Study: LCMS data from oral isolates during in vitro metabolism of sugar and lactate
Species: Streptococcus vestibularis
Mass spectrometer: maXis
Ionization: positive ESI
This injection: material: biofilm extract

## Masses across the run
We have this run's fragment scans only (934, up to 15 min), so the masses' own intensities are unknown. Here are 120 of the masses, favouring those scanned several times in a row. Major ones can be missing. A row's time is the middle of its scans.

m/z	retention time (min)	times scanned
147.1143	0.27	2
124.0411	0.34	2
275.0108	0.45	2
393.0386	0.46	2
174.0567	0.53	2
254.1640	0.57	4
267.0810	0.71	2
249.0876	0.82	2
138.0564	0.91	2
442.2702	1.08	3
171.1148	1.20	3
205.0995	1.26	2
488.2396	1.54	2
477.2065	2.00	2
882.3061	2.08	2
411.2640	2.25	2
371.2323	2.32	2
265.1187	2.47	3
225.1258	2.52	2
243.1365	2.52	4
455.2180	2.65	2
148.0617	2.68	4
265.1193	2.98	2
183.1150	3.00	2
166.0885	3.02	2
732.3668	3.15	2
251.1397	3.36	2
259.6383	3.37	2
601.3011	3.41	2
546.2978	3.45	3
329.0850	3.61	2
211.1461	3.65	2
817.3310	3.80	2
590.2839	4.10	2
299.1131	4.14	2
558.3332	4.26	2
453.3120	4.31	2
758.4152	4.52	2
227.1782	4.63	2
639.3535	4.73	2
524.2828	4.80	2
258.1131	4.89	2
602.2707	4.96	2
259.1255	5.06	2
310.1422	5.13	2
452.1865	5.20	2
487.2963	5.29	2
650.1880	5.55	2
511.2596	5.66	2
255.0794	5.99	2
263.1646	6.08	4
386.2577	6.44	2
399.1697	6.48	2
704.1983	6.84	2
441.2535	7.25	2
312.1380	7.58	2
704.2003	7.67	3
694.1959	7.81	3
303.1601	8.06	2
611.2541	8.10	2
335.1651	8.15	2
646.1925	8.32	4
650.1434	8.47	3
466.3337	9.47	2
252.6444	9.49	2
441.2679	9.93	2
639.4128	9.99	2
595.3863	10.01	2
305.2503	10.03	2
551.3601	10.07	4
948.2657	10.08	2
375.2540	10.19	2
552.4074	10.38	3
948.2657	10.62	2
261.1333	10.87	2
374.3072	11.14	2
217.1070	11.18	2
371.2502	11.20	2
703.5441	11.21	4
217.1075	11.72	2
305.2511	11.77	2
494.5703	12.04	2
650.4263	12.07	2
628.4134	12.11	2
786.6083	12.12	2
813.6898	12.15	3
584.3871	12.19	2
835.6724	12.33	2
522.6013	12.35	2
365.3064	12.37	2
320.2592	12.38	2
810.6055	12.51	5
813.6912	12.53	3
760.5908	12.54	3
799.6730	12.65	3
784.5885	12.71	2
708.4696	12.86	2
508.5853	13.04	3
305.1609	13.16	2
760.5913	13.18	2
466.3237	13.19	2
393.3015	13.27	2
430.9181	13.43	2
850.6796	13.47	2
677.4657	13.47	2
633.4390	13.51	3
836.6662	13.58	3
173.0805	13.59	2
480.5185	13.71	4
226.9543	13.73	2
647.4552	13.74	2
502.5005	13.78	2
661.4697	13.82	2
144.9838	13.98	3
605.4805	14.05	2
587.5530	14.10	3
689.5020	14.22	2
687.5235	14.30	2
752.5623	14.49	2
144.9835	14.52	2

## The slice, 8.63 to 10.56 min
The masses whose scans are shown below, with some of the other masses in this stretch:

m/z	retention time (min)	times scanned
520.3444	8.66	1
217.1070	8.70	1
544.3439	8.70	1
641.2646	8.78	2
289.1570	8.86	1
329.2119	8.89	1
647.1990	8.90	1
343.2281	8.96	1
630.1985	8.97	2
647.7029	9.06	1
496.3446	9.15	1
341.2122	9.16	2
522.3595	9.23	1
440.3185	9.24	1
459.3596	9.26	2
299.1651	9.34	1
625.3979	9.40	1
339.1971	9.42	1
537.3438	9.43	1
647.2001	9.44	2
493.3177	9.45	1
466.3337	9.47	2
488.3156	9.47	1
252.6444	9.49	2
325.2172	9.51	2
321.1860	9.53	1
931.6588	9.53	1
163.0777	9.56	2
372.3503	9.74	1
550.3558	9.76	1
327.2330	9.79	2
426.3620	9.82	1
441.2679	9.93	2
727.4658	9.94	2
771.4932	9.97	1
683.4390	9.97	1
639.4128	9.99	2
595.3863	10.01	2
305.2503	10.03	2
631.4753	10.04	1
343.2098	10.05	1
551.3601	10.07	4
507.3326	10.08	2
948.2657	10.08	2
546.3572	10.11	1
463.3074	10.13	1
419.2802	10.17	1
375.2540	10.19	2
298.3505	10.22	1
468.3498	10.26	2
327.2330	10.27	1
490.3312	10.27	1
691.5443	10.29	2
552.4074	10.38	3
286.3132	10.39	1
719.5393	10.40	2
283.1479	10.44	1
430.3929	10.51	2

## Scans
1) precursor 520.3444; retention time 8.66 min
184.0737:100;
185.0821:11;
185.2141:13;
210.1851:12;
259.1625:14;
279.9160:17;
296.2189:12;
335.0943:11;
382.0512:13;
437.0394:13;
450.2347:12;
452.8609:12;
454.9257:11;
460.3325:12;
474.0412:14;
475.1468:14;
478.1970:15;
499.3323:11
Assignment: A weak lead: LPC 18:2, C26H50NO7P, [M+H]+. A better scan would help confirm this. (p = 0.54).
Annotated peaks:
185.0821 C9H13O4+
210.1851 C13H24NO+
296.2189 C17H30NO3+

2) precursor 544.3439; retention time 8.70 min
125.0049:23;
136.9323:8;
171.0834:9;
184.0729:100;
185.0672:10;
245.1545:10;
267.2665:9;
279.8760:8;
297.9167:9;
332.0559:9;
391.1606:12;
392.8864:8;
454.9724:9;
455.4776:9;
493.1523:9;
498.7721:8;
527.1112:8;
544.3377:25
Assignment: Likely formula C28H50NO7P ([M+H]+, ion C28H51NO7P+). A better scan would help confirm this. (p = 0.82).
Annotated peaks:
184.0729 C5H15NO4P+
245.1545 C16H21O2+
267.2665 C18H35O+
544.3377 C28H51NO7P+ precursor

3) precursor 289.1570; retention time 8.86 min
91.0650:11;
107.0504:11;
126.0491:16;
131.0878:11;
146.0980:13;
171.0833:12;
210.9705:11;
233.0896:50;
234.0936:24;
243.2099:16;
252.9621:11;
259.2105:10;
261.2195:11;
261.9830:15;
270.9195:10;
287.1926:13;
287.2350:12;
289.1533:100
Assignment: Tentative composition C12H27NaO4P+. A better scan would help confirm this. Much of the strong signal is not assigned to this ion.

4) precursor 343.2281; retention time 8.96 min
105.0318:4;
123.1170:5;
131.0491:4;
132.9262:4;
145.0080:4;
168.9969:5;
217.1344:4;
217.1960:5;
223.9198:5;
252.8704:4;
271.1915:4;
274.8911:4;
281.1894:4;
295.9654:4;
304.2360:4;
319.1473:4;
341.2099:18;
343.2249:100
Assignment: Tentative composition C20H32NaO3+. Another ion of the same compound would help confirm this.

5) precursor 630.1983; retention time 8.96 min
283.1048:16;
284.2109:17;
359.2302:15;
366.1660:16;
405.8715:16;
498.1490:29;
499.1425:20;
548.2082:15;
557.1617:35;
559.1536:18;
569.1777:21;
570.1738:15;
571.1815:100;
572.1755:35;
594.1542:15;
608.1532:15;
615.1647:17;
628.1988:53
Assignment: Losses from the precursor: C2H4O2 to 570.1738, C5H8O4 to 498.1490.

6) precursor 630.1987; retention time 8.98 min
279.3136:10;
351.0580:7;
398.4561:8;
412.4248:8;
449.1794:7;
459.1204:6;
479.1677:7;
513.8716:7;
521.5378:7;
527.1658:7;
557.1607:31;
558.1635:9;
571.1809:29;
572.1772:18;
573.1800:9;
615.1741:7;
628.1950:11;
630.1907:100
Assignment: Unassigned.

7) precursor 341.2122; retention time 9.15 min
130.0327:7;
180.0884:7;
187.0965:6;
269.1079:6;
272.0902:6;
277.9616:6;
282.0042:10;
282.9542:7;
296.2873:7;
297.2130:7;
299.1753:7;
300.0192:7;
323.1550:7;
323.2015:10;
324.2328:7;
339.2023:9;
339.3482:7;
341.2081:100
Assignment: Tentative composition C22H29O3+.

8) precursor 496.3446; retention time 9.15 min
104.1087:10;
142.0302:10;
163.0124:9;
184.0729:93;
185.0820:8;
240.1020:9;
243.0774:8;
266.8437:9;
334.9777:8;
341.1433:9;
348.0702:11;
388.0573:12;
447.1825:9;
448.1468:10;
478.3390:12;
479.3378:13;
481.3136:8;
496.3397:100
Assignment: Tentative composition C24H51NO7P+. (p = 0.81).
Annotated peaks:
184.0729 C5H15NO4P+
185.0820 C9H13O4+
496.3397 C24H51NO7P+ precursor

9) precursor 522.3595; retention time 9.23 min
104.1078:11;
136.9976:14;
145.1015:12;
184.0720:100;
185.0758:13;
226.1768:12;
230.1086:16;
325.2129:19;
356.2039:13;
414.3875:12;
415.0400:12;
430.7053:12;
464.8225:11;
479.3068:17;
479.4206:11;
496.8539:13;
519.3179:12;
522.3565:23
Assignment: lysophosphatidylcholine; LPC 18:1; C26H52NO7P; [M+H]+.
Annotated peaks:
104.1078 C5H14NO+
145.1015 C11H13+
184.0720 C5H15NO4P+
325.2129 C15H34O5P+
479.3068 C24H48O7P+ loss of C2H5N
522.3565 C26H53NO7P+ precursor

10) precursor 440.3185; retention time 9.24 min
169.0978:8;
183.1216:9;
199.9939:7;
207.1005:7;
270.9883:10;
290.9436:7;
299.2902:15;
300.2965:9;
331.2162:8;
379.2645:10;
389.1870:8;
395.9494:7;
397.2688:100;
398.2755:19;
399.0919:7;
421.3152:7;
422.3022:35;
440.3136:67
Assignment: Losses from the precursor: H2O to 422.3022.

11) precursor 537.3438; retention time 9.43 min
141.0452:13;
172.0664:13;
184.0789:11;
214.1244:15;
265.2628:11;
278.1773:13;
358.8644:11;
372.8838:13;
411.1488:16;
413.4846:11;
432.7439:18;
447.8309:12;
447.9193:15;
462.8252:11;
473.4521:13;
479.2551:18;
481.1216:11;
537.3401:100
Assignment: Tentative composition C28H50NaO8+. A better scan would help confirm this. Much of the strong signal is not assigned to this ion.

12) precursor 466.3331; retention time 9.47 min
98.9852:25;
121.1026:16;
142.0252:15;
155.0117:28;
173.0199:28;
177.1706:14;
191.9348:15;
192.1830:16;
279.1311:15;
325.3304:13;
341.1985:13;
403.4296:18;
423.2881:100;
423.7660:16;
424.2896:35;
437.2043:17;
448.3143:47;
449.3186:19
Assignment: Likely formula C23H48NO6P ([M+H]+, ion C23H49NO6P+). (p = 0.93). Likely class: Glycerophospholipids. A better scan would help confirm this.
Annotated peaks:
98.9852 H4O4P+
121.1026 C9H13+
142.0252 C2H9NO4P+
173.0199 C3H10O6P+
423.2881 C21H44O6P+ loss of C2H5N
448.3143 C23H47NO5P+ loss of H2O

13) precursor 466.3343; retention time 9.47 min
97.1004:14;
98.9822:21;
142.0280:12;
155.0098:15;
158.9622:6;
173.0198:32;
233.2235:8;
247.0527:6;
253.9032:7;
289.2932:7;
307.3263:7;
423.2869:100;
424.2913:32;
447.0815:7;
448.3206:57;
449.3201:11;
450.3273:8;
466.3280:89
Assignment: Likely formula C23H48NO6P ([M+H]+, ion C23H49NO6P+). (p = 0.95).
Annotated peaks:
97.1004 C7H13+
98.9822 H4O4P+
155.0098 C3H8O5P+
173.0198 C3H10O6P+
233.2235 C17H29+
423.2869 C21H44O6P+ loss of C2H5N
448.3206 C23H47NO5P+ loss of H2O
466.3280 C23H49NO6P+ precursor

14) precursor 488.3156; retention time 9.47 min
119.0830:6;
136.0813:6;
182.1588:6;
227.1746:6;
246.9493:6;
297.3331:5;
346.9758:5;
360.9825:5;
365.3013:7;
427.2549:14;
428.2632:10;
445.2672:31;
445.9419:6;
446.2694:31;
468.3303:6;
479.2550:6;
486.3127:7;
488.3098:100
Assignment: Elutes with scan 12, and together they fit one molecule, C23H48NO6P, as [M+H]+ there and [M+Na]+ here. The ion is then C23H48NNaO6P+.

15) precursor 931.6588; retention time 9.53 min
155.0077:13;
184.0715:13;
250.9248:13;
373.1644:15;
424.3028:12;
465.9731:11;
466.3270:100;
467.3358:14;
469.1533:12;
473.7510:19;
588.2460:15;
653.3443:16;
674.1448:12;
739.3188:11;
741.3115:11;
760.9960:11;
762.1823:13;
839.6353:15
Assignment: Comes out with scan 12, and the two masses fit one molecule, C23H48NO6P, as [M+H]+ there and [2M+H]+ here. Without that clue: Likely formula C53H88NO9P ([M+NH4]+, ion C53H92N2O9P+).

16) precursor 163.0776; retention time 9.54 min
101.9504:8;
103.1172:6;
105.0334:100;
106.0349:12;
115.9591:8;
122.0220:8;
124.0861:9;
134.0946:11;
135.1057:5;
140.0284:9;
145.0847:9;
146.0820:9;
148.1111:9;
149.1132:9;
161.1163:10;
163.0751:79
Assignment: Likely formula C10H10O2 ([M+H]+, ion C10H11O2+). A better scan would help confirm this. (p = 0.76).
Chance of each structure for C10H10O2 [M+H]+:
0.31 Benzoylacetone, CC(=O)CC(=O)c1ccccc1
0.09 5-ethoxy-2-benzofuran, CCOc1ccc2cocc2c1
0.09 Allyl benzoate, C=CCOC(=O)c1ccccc1
0.51 other
Annotated peaks:
105.0334 C7H5O+ loss of C3H6O
163.0751 C10H11O2+ precursor

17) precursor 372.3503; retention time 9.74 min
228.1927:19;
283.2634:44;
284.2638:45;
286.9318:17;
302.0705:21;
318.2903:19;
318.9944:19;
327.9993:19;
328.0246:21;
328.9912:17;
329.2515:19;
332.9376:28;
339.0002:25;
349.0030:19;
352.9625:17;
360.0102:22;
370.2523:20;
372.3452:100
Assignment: Tentative composition C22H46NO3+. A better scan would help confirm this. Much of the strong signal is not assigned to this ion.

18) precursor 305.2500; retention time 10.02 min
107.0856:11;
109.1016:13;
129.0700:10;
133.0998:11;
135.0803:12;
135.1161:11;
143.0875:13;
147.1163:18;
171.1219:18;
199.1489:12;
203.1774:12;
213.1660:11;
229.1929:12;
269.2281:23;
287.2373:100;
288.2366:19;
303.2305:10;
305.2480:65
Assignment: The ion is C20H33O2+. (p = 1.00).
Annotated peaks:
107.0856 C8H11+
109.1016 C8H13+
129.0700 C10H9+
133.0998 C10H13+
135.0803 C9H11O+
135.1161 C10H15+
147.1163 C11H15+
203.1774 C15H23+
229.1929 C17H25+ loss of C3H8O2
269.2281 C20H29+ loss of 2 H2O
287.2373 C20H31O+ loss of H2O
305.2480 C20H33O2+ precursor

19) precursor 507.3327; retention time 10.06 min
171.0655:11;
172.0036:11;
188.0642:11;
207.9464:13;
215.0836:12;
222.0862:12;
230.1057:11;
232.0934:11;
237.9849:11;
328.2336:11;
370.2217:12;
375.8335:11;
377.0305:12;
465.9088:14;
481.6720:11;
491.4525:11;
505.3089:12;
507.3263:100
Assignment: Tentative composition C29H47O7+. A better scan would help confirm this. Much of the strong signal is not assigned to this ion.

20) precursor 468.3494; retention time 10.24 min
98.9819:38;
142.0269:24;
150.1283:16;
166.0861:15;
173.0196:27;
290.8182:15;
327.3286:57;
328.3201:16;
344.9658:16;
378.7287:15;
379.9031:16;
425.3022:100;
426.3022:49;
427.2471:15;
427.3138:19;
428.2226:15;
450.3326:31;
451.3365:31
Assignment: Tentative composition C23H51NO6P+. A better scan would help confirm this.

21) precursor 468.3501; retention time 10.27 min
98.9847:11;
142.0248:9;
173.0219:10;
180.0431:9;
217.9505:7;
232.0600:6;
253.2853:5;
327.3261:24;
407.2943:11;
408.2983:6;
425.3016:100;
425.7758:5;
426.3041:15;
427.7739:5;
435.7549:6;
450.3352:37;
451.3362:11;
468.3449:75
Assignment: A weak lead: LPE O-18:0, C23H50NO6P, [M+H]+. A better scan would help confirm this. (p = 0.65).
Annotated peaks:
98.9847 H4O4P+
142.0248 C2H9NO4P+
327.3261 C21H43O2+
407.2943 C21H44O5P+ loss of C2H7NO
425.3016 C21H46O6P+ loss of C2H5N
450.3352 C23H49NO5P+ loss of H2O
468.3449 C23H51NO6P+ precursor

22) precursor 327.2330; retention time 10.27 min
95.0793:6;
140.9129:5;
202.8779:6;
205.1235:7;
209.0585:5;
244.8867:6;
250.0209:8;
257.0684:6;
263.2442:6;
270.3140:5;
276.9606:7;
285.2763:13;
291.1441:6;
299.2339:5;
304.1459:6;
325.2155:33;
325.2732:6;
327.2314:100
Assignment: Tentative composition C20H32NaO2+. Another ion of the same compound would help confirm this.

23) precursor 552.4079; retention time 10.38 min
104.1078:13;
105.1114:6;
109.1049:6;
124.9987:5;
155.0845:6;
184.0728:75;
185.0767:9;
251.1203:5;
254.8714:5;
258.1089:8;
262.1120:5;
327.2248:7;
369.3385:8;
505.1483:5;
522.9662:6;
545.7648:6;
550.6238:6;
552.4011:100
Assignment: A weak lead: LPC 20:0, C28H58NO7P, [M+H]+. (p = 0.57).
Annotated peaks:
104.1078 C5H14NO+
124.9987 C2H6O4P+
184.0728 C5H15NO4P+
552.4011 C28H59NO7P+ precursor

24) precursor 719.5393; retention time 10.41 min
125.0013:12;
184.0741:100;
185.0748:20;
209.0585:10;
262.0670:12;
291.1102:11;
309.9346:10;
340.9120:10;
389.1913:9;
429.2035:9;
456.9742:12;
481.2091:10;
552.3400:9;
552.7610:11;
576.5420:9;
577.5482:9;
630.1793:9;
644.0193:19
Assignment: A weak lead: PC 30:2, C38H72NO8P, [M+NH4]+. (p = 0.57).
Annotated peaks:
125.0013 C2H6O4P+

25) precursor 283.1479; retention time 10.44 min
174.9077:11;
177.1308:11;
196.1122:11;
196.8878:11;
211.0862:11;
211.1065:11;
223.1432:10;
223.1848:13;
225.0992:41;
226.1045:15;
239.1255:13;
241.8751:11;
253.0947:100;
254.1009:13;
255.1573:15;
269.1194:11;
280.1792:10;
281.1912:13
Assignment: Tentative composition C17H19N2O2+. A better scan would help confirm this. (p = 0.74).
Annotated peaks:
196.1122 C14H14N+ loss of C3H5NO2
211.0862 C13H11N2O+ loss of C4H8O
225.0992 C14H13N2O+ loss of C3H6O
253.0947 C15H13N2O2+ loss of C2H6

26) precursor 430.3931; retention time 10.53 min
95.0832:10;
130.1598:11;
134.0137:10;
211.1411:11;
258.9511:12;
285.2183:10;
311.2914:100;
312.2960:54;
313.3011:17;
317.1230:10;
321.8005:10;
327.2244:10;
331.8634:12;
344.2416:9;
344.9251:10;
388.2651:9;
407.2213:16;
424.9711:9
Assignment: Tentative composition C25H52NO4+. A better scan would help confirm this.

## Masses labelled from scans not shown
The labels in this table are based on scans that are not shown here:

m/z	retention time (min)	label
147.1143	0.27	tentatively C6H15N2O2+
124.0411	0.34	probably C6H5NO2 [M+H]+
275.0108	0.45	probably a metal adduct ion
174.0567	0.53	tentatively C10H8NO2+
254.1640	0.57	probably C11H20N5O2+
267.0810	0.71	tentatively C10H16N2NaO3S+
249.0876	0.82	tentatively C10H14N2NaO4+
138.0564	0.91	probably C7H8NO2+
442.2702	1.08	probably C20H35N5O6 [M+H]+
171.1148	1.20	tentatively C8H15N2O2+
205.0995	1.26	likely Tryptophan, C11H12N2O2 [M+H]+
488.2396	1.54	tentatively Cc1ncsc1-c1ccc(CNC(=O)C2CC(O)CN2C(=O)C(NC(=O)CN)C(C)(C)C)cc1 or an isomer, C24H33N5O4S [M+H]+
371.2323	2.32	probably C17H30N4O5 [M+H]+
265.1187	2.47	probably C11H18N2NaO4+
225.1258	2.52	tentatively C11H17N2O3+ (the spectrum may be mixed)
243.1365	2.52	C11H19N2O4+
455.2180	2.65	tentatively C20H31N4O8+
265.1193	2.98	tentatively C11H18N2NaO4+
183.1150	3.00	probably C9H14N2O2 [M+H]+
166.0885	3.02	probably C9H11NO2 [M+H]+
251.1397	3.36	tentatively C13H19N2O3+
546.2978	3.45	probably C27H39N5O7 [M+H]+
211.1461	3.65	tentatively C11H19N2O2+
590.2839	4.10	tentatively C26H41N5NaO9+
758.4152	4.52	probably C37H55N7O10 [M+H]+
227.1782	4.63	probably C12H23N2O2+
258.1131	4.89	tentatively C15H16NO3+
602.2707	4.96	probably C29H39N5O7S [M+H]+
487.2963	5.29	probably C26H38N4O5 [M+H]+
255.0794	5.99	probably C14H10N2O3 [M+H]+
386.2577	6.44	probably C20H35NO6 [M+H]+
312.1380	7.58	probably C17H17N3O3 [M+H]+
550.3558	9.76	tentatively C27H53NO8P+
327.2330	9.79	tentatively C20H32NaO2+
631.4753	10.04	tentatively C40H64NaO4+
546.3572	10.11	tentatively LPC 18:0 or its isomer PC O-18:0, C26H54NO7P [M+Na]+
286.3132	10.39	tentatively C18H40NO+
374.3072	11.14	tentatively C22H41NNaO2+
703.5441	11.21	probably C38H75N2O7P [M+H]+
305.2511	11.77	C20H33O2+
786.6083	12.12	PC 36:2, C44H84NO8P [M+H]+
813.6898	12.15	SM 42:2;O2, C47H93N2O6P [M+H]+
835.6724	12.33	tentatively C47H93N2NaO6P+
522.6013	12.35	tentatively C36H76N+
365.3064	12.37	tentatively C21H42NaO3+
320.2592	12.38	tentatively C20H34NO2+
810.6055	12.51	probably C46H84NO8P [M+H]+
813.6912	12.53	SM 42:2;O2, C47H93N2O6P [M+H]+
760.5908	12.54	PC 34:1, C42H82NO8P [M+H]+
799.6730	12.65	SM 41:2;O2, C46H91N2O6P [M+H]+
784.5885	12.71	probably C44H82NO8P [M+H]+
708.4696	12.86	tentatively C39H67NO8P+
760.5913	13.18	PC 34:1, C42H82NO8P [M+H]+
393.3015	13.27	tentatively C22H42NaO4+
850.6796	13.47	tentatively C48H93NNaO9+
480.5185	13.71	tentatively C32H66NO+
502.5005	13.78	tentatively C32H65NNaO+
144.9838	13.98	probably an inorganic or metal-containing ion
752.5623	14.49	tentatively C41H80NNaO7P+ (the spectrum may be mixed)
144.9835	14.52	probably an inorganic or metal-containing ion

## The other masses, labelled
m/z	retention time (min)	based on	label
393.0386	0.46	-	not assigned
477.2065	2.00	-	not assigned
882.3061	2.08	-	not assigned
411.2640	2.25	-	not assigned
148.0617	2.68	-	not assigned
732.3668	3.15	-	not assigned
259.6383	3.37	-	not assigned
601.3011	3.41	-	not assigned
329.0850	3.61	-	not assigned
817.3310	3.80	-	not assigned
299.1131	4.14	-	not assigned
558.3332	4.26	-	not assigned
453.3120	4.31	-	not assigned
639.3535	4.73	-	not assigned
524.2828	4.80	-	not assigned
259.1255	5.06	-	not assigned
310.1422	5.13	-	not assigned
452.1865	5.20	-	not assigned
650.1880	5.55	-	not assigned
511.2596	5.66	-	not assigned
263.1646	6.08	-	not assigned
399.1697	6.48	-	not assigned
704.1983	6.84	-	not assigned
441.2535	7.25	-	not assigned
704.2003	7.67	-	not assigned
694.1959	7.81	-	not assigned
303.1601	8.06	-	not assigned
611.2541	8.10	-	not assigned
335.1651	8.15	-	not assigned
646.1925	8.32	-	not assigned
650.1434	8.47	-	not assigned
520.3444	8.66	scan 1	tentatively LPC 18:2, C26H50NO7P [M+H]+
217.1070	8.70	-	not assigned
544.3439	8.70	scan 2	probably C28H50NO7P [M+H]+
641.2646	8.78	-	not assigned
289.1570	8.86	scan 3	tentatively C12H27NaO4P+ (the spectrum may be mixed)
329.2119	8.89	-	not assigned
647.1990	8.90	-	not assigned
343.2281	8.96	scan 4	tentatively C20H32NaO3+
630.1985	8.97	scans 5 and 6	not assigned
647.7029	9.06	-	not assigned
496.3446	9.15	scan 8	tentatively C24H51NO7P+
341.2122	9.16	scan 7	tentatively C22H29O3+
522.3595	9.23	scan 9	LPC 18:1, C26H52NO7P [M+H]+
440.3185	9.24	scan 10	not assigned
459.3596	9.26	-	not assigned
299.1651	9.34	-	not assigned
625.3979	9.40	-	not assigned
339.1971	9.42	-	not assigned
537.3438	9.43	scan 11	tentatively C28H50NaO8+ (the spectrum may be mixed)
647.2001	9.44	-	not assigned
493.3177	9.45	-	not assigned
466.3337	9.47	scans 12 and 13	probably C23H48NO6P [M+H]+
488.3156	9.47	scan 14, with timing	probably [M+Na]+ of the molecule that gives 466.3337 (C23H48NO6P)
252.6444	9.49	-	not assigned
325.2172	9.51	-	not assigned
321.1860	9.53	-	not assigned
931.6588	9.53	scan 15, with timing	probably C53H88NO9P [M+NH4]+, though it may just be [2M+H]+ of the molecule that gives 466.3337 (C23H48NO6P)
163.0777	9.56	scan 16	probably C10H10O2 [M+H]+
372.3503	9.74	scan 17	tentatively C22H46NO3+ (the spectrum may be mixed)
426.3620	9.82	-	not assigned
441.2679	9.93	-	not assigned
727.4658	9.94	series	probably an ethoxylated polymer, in a series with steps of C2H4O
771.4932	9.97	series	probably an ethoxylated polymer, in a series with steps of C2H4O
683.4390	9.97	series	probably an ethoxylated polymer, in a series with steps of C2H4O
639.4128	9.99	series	probably an ethoxylated polymer, in a series with steps of C2H4O
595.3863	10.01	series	probably an ethoxylated polymer, in a series with steps of C2H4O
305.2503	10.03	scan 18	C20H33O2+
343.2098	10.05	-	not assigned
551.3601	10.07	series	probably an ethoxylated polymer, in a series with steps of C2H4O
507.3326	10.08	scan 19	tentatively C29H47O7+ (the spectrum may be mixed), in a PEG-type series, so probably a contaminant
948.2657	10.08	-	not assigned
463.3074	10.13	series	probably an ethoxylated polymer, in a series with steps of C2H4O
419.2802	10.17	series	probably an ethoxylated polymer, in a series with steps of C2H4O
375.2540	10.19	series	probably an ethoxylated polymer, in a series with steps of C2H4O
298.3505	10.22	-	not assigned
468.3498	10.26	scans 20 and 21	tentatively LPE O-18:0, C23H50NO6P [M+H]+
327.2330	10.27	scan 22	tentatively C20H32NaO2+
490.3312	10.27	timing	probably [M+Na]+ of the molecule that gives 468.3498 (tentatively LPE O-18:0)
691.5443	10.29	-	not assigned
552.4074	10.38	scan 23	tentatively LPC 20:0, C28H58NO7P [M+H]+
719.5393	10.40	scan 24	tentatively PC 30:2, C38H72NO8P [M+NH4]+
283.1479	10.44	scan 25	tentatively C17H19N2O2+
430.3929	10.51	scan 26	tentatively C25H52NO4+
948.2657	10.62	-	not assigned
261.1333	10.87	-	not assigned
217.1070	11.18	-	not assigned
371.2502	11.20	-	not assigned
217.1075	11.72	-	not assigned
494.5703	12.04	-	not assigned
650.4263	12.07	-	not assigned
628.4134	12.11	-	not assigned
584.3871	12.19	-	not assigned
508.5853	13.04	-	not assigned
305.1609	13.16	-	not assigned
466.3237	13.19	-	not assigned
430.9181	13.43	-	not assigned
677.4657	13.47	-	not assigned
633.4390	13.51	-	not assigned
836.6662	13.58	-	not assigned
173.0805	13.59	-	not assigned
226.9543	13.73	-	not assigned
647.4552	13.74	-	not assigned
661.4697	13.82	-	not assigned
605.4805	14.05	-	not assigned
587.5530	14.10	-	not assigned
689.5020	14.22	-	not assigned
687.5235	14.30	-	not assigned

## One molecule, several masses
- At 9.47 min, 2 masses probably come from one molecule, C23H48NO6P: 466.3337 [M+H]+ and 488.3156 [M+Na]+.
- At 10.26 min, 2 masses probably come from one molecule, tentatively LPE O-18:0 (C23H50NO6P): 468.3498 [M+H]+ and 490.3312 [M+Na]+.